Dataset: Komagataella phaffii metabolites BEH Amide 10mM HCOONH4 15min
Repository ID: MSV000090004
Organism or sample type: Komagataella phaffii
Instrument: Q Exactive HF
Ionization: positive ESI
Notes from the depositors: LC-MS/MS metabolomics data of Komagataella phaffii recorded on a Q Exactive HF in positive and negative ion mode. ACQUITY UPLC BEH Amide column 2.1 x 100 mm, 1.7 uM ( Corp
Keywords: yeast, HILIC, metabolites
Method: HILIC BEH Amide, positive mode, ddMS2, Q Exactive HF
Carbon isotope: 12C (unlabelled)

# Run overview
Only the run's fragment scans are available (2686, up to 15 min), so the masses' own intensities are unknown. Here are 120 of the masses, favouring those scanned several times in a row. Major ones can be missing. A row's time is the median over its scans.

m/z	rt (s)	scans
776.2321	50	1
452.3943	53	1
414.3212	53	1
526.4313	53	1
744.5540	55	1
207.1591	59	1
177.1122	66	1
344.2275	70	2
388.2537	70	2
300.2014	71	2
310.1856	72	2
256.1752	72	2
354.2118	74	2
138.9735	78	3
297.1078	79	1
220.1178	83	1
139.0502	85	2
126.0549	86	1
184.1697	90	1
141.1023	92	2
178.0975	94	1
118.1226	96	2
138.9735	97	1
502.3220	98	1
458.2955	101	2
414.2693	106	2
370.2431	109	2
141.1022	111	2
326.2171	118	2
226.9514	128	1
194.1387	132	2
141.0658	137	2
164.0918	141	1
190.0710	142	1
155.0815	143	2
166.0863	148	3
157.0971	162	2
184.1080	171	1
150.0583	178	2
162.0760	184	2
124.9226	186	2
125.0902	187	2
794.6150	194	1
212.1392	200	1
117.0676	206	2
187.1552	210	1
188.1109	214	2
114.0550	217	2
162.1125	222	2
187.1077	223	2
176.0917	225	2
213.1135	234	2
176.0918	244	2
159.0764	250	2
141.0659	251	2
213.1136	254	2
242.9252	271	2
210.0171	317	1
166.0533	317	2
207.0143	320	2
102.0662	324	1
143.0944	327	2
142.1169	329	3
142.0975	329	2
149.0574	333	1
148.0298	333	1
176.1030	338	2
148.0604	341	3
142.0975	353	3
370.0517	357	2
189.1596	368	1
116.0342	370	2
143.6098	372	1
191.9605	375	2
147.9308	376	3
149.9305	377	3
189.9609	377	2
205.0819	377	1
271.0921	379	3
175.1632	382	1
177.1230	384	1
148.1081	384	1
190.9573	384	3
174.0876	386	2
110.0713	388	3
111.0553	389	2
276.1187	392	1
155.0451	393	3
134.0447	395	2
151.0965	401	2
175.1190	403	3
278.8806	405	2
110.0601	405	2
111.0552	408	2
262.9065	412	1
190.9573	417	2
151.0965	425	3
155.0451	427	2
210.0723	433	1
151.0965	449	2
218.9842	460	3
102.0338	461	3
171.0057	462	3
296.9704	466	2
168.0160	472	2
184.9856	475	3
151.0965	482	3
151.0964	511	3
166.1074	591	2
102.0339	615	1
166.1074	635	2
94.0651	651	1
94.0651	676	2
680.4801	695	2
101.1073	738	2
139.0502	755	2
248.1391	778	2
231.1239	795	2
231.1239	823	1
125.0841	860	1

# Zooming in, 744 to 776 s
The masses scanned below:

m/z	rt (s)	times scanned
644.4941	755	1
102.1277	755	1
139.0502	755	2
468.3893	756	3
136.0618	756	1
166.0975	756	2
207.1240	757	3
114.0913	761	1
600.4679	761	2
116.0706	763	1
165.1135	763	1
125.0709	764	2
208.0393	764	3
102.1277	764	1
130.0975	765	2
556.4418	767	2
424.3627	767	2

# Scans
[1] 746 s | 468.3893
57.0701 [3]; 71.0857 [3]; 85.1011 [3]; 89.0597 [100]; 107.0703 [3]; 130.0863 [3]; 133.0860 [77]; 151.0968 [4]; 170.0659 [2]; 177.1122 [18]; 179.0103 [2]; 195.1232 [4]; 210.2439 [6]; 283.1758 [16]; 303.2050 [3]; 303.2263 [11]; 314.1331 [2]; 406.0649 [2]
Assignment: C24H54NO7+; most likely C24H50O7 as [M+NH4]+. No structure assigned. Class: Organooxygen compounds.
Structure candidates for C24H50O7 [M+NH4]+, most likely first:
- Hexaethylene glycol monododecyl ether, CCCCCCCCCCCCOCCOCCOCCOCCOCCOCCO (0.20)
- CCCCCCCCCCC(C)OCCOCCOCCOCCOCCOCCO (in silico) (0.05)
- none of these (0.75)
Fragment ions:
- 283.1758 = C12H27O7+

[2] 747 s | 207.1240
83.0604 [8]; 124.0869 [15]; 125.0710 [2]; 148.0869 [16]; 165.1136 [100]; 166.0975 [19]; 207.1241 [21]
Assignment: C10H15N4O+; most likely C10H14N4O as [M+H]+. No structure assigned.
Fragment ions:
- 83.0604 = C4H7N2+
- 124.0869 = C6H10N3+ (C4H5NO lost)
- 148.0869 = C8H10N3+ (C2H5NO lost)
- 165.1136 = C8H13N4+ (C2H2O lost)
- 166.0975 = C8H12N3O+ (C2H3N lost)
- 207.1241 = C10H15N4O+ (precursor)

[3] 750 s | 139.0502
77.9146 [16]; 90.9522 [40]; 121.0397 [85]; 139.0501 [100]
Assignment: C6H7N2O2+; most likely C6H6N2O2 as [M+H]+. No structure assigned.
Structure candidates for C6H6N2O2 [M+H]+, most likely first:
- Urocanic acid, O=C(O)C=Cc1cnc[nH]1 (0.36)
- Nicoxamat, O=C(NO)c1cccnc1 (0.08)
- 2-aminonicotinic acid, Nc1ncccc1C(=O)O (0.06)
- none of these (0.50)
Fragment ions:
- 121.0397 = C6H5N2O+ (H2O lost)
- 139.0501 = C6H7N2O2+ (precursor)

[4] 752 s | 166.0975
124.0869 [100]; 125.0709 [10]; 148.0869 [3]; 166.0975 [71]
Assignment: C8H12N3O+; most likely C8H11N3O as [M+H]+. No structure assigned. Class: Organonitrogen compounds.
Structure candidates for C8H11N3O [M+H]+, most likely first:
- N-(4,6-dimethylpyrimidin-2-yl)acetamide, CC(=O)Nc1nc(C)cc(C)n1 (0.05)
- N-(2,5-dimethylpyrimidin-4-yl)acetamide, CC(=O)Nc1nc(C)ncc1C (in silico) (0.05)
- none of these (0.90)
Fragment ions:
- 124.0869 = C6H10N3+ (C2H2O lost)
- 125.0709 = C6H9N2O+ (C2H3N lost)
- 166.0975 = C8H12N3O+ (precursor)

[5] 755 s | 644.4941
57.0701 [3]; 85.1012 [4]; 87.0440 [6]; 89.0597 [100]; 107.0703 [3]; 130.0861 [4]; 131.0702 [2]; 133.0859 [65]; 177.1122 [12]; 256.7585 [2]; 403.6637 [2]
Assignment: C32H70NO11+; most likely C32H66O11 as [M+NH4]+. No structure assigned. Class: Organooxygen compounds.
Structure candidates for C32H66O11 [M+NH4]+, most likely first:
- CCCCCCCCCCCCOCCOCCOCCOCCOCCOCCOCCOCCOCCOCCO (0.20)
- CC(C)CC(C)CC(CC(C)C)OCCOCCOCCOCCOCCOCCOCCOCCOCCOCCO (0.06)
- CCCCCCCCCCC(C)OCCOCCOCCOCCOCCOCCOCCOCCOCCOCCO (in silico) (0.04)
- none of these (0.70)
Fragment ions:
- 87.0440 = C4H7O2+
- 89.0597 = C4H9O2+
- 133.0859 = C6H13O3+
- 177.1122 = C8H17O4+

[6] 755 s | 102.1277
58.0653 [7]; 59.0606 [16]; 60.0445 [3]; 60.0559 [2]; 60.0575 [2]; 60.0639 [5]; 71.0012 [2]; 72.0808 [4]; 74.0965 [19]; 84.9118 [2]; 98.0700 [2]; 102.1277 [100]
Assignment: C6H16N+; most likely C6H15N as [M+H]+. No structure assigned. Class: Organonitrogen compounds.
Structure candidates for C6H15N [M+H]+, most likely first:
- Triethylamine, CCN(CC)CC (0.46)
- none of these (0.54)
Fragment ions:
- 58.0653 = C3H8N+ (C3H8 lost)
- 72.0808 = C4H10N+ (C2H6 lost)
- 74.0965 = C4H12N+ (C2H4 lost)
- 102.1277 = C6H16N+ (precursor)

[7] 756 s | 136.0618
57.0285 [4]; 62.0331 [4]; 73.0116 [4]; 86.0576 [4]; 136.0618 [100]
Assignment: Best ion formula, uncertain: C5H6N5+.

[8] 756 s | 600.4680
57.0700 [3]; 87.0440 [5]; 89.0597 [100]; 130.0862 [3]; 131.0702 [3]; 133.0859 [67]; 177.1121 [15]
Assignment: Polidocanol, CCCCCCCCCCCCOCCOCCOCCOCCOCCOCCOCCOCCOCCO or a close isomer (C30H62O10, [M+NH4]+). Class: Organooxygen compounds.
Structure candidates for C30H62O10 [M+NH4]+, most likely first:
- Polidocanol, CCCCCCCCCCCCOCCOCCOCCOCCOCCOCCOCCOCCOCCO (0.43)
- none of these (0.57)
Fragment ions:
- 87.0440 = C4H7O2+
- 89.0597 = C4H9O2+
- 133.0859 = C6H13O3+
- 177.1121 = C8H17O4+

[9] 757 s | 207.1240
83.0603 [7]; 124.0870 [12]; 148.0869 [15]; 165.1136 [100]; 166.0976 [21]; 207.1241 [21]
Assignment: C10H15N4O+; most likely C10H14N4O as [M+H]+. No structure assigned.
Fragment ions:
- 83.0603 = C4H7N2+
- 124.0870 = C6H10N3+ (C4H5NO lost)
- 148.0869 = C8H10N3+ (C2H5NO lost)
- 165.1136 = C8H13N4+ (C2H2O lost)
- 166.0976 = C8H12N3O+ (C2H3N lost)
- 207.1241 = C10H15N4O+ (precursor)

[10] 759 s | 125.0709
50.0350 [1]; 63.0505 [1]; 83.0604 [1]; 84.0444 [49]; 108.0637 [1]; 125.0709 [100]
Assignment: Ion formula C6H9N2O+; adduct and structure open.
Fragment ions:
- 84.0444 = C4H6NO+ (C2H3N lost)
- 125.0709 = C6H9N2O+ (precursor)

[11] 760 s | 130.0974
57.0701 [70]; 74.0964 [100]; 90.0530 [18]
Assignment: C5H12N3O+; most likely C5H11N3O as [M+H]+. No structure assigned.
Fragment ions:
- 57.0701 = C4H9+ (CH3N3O lost)
- 74.0964 = C4H12N+ (CN2O lost)

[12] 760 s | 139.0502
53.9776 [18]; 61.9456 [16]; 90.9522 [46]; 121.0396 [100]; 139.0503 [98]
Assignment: C6H7N2O2+; most likely C6H6N2O2 as [M+H]+. No structure assigned.
Structure candidates for C6H6N2O2 [M+H]+, most likely first:
- Urocanic acid, O=C(O)C=Cc1cnc[nH]1 (0.36)
- Nicoxamat, O=C(NO)c1cccnc1 (0.08)
- 2-aminonicotinic acid, Nc1ncccc1C(=O)O (0.06)
- none of these (0.50)
Fragment ions:
- 121.0396 = C6H5N2O+ (H2O lost)
- 139.0503 = C6H7N2O2+ (precursor)

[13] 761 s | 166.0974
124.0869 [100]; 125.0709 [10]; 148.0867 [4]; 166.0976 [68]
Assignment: Ion formula C8H12N3O+; adduct and structure open. Class: Organonitrogen compounds.
Fragment ions:
- 124.0869 = C6H10N3+ (C2H2O lost)
- 125.0709 = C6H9N2O+ (C2H3N lost)
- 148.0867 = C8H10N3+ (H2O lost)
- 166.0976 = C8H12N3O+ (precursor)

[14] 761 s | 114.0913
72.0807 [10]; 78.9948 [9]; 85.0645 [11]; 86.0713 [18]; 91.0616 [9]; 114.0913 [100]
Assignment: Ion formula C6H12NO+; adduct and structure open.

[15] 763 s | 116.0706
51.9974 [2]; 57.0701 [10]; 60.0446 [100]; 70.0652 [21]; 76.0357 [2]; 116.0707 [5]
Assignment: C5H10NO2+; most likely C5H9NO2 as [M+H]+. No structure assigned.
Fragment ions:
- 57.0701 = C4H9+ (CHNO2 lost)
- 60.0446 = C2H6NO+ (C3H4O lost)
- 70.0652 = C4H8N+ (CH2O2 lost)
- 116.0707 = C5H10NO2+ (precursor)

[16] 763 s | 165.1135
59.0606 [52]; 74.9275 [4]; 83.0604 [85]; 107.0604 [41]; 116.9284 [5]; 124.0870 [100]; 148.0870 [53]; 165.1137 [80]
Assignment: Ion formula C8H13N4+; adduct and structure open.
Fragment ions:
- 59.0606 = C2H7N2+
- 83.0604 = C4H7N2+ (C4H6N2 lost)
- 107.0604 = C6H7N2+ (C2H6N2 lost)
- 124.0870 = C6H10N3+ (C2H3N lost)
- 148.0870 = C8H10N3+ (NH3 lost)
- 165.1137 = C8H13N4+ (precursor)

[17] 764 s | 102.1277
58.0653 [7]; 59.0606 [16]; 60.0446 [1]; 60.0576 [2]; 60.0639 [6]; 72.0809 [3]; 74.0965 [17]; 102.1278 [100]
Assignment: C6H16N+; most likely C6H15N as [M+H]+. No structure assigned.
Structure candidates for C6H15N [M+H]+, most likely first:
- Triethylamine, CCN(CC)CC (0.47)
- none of these (0.53)
Fragment ions:
- 58.0653 = C3H8N+ (C3H8 lost)
- 72.0809 = C4H10N+ (C2H6 lost)
- 74.0965 = C4H12N+ (C2H4 lost)
- 102.1278 = C6H16N+ (precursor)

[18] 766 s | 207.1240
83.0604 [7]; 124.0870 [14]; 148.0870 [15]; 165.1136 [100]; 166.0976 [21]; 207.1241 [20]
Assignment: C10H15N4O+; most likely C10H14N4O as [M+H]+. No structure assigned.
Fragment ions:
- 83.0604 = C4H7N2+
- 124.0870 = C6H10N3+ (C4H5NO lost)
- 148.0870 = C8H10N3+ (C2H5NO lost)
- 165.1136 = C8H13N4+ (C2H2O lost)
- 166.0976 = C8H12N3O+ (C2H3N lost)
- 207.1241 = C10H15N4O+ (precursor)

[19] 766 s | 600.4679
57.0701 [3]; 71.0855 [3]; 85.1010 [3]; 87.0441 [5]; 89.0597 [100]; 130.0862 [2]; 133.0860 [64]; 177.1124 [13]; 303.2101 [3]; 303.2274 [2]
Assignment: Polidocanol, CCCCCCCCCCCCOCCOCCOCCOCCOCCOCCOCCOCCOCCO or a close isomer (C30H62O10, [M+NH4]+).
Structure candidates for C30H62O10 [M+NH4]+, most likely first:
- Polidocanol, CCCCCCCCCCCCOCCOCCOCCOCCOCCOCCOCCOCCOCCO (0.42)
- none of these (0.58)
Fragment ions:
- 87.0441 = C4H7O2+
- 89.0597 = C4H9O2+
- 133.0860 = C6H13O3+
- 177.1124 = C8H17O4+

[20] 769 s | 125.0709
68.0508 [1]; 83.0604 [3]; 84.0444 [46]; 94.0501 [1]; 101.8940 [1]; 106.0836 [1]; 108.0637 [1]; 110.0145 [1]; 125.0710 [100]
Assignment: Ion formula C6H9N2O+; adduct and structure open.
Fragment ions:
- 83.0604 = C4H7N2+ (C2H2O lost)
- 84.0444 = C4H6NO+ (C2H3N lost)
- 125.0710 = C6H9N2O+ (precursor)

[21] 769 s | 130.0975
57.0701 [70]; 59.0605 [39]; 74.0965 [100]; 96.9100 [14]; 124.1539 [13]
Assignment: Ion formula C5H12N3O+; adduct and structure open.
Fragment ions:
- 57.0701 = C4H9+ (CH3N3O lost)
- 59.0605 = C2H7N2+ (C3H5NO lost)
- 74.0965 = C4H12N+ (CN2O lost)

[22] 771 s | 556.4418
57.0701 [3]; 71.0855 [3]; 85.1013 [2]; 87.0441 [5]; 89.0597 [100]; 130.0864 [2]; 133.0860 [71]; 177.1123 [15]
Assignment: [M+NH4]+ of C28H58O9; a weak lead is Octaethylene glycol monododecyl ether, CCCCCCCCCCCCOCCOCCOCCOCCOCCOCCOCCOCCO or something close to it. Class: Organooxygen compounds.
Structure candidates for C28H58O9 [M+NH4]+, most likely first:
- Octaethylene glycol monododecyl ether, CCCCCCCCCCCCOCCOCCOCCOCCOCCOCCOCCOCCO (0.41)
- none of these (0.59)
Fragment ions:
- 87.0441 = C4H7O2+
- 89.0597 = C4H9O2+
- 133.0860 = C6H13O3+
- 177.1123 = C8H17O4+

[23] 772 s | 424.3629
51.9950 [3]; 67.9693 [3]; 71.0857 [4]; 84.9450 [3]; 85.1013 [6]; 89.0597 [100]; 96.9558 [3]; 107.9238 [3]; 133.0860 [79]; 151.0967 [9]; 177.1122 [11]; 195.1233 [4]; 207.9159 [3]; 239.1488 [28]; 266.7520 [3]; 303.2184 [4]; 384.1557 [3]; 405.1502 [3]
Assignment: Likely Laureth-5, CCCCCCCCCCCCOCCOCCOCCOCCOCCO or a close isomer (C22H46O6, [M+NH4]+). Class: Organooxygen compounds.
Structure candidates for C22H46O6 [M+NH4]+, most likely first:
- Laureth-5, CCCCCCCCCCCCOCCOCCOCCOCCOCCO (0.24)
- CCCCCCCCCCC(C)OCCOCCOCCOCCOCCO (0.17)
- CCCCCCCCCC(CC)OCCOCCOCCOCCOCCO (0.09)
- CCCCCCCC(CCCC)OCCOCCOCCOCCOCCO (0.04)
- none of these (0.46)
Fragment ions:
- 71.0857 = C5H11+
- 85.1013 = C6H13+
- 151.0967 = C6H15O4+
- 195.1233 = C8H19O5+
- 239.1488 = C10H23O6+

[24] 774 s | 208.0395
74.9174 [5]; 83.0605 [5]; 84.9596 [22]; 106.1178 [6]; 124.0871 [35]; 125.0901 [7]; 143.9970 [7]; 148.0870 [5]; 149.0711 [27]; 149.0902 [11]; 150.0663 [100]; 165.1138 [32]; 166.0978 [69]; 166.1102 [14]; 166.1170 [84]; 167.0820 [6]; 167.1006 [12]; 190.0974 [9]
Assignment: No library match. No confident formula. Small ions: 83.0605 C4H7N2+.

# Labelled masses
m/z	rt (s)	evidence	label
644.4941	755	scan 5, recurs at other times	probably C32H66O11 [M+NH4]+ (perhaps background, or a peak's tail)
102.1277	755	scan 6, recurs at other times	probably C6H15N [M+H]+ (perhaps background, or a peak's tail)
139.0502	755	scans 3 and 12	probably C6H6N2O2 [M+H]+
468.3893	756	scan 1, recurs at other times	probably C24H50O7 [M+NH4]+ (perhaps background, or a peak's tail)
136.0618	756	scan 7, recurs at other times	tentatively C5H6N5+ (perhaps background, or a peak's tail)
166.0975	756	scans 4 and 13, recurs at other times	probably C8H11N3O [M+H]+ (perhaps background, or a peak's tail)
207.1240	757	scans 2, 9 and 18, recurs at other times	probably C10H14N4O [M+H]+ (perhaps background, or a peak's tail)
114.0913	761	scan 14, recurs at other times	probably C6H12NO+ (perhaps background, or a peak's tail)
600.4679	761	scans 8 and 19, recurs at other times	Polidocanol or an isomer, C30H62O10 [M+NH4]+, usually a lab contaminant (perhaps background, or a peak's tail)
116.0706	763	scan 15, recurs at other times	probably C5H9NO2 [M+H]+ (perhaps background, or a peak's tail)
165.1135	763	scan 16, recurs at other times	C8H13N4+ (perhaps background, or a peak's tail)
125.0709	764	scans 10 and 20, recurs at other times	C6H9N2O+ (perhaps background, or a peak's tail)
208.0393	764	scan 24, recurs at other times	unknown (perhaps background, or a peak's tail)
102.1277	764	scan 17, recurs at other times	probably C6H15N [M+H]+ (perhaps background, or a peak's tail)
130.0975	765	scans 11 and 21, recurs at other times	probably C5H11N3O [M+H]+ (perhaps background, or a peak's tail)
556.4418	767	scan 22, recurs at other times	tentatively Octaethylene glycol monododecyl ether or an isomer, C28H58O9 [M+NH4]+, usually a lab contaminant (perhaps background, or a peak's tail)
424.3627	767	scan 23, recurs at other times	likely Laureth-5 or an isomer, C22H46O6 [M+NH4]+, usually a lab contaminant (perhaps background, or a peak's tail)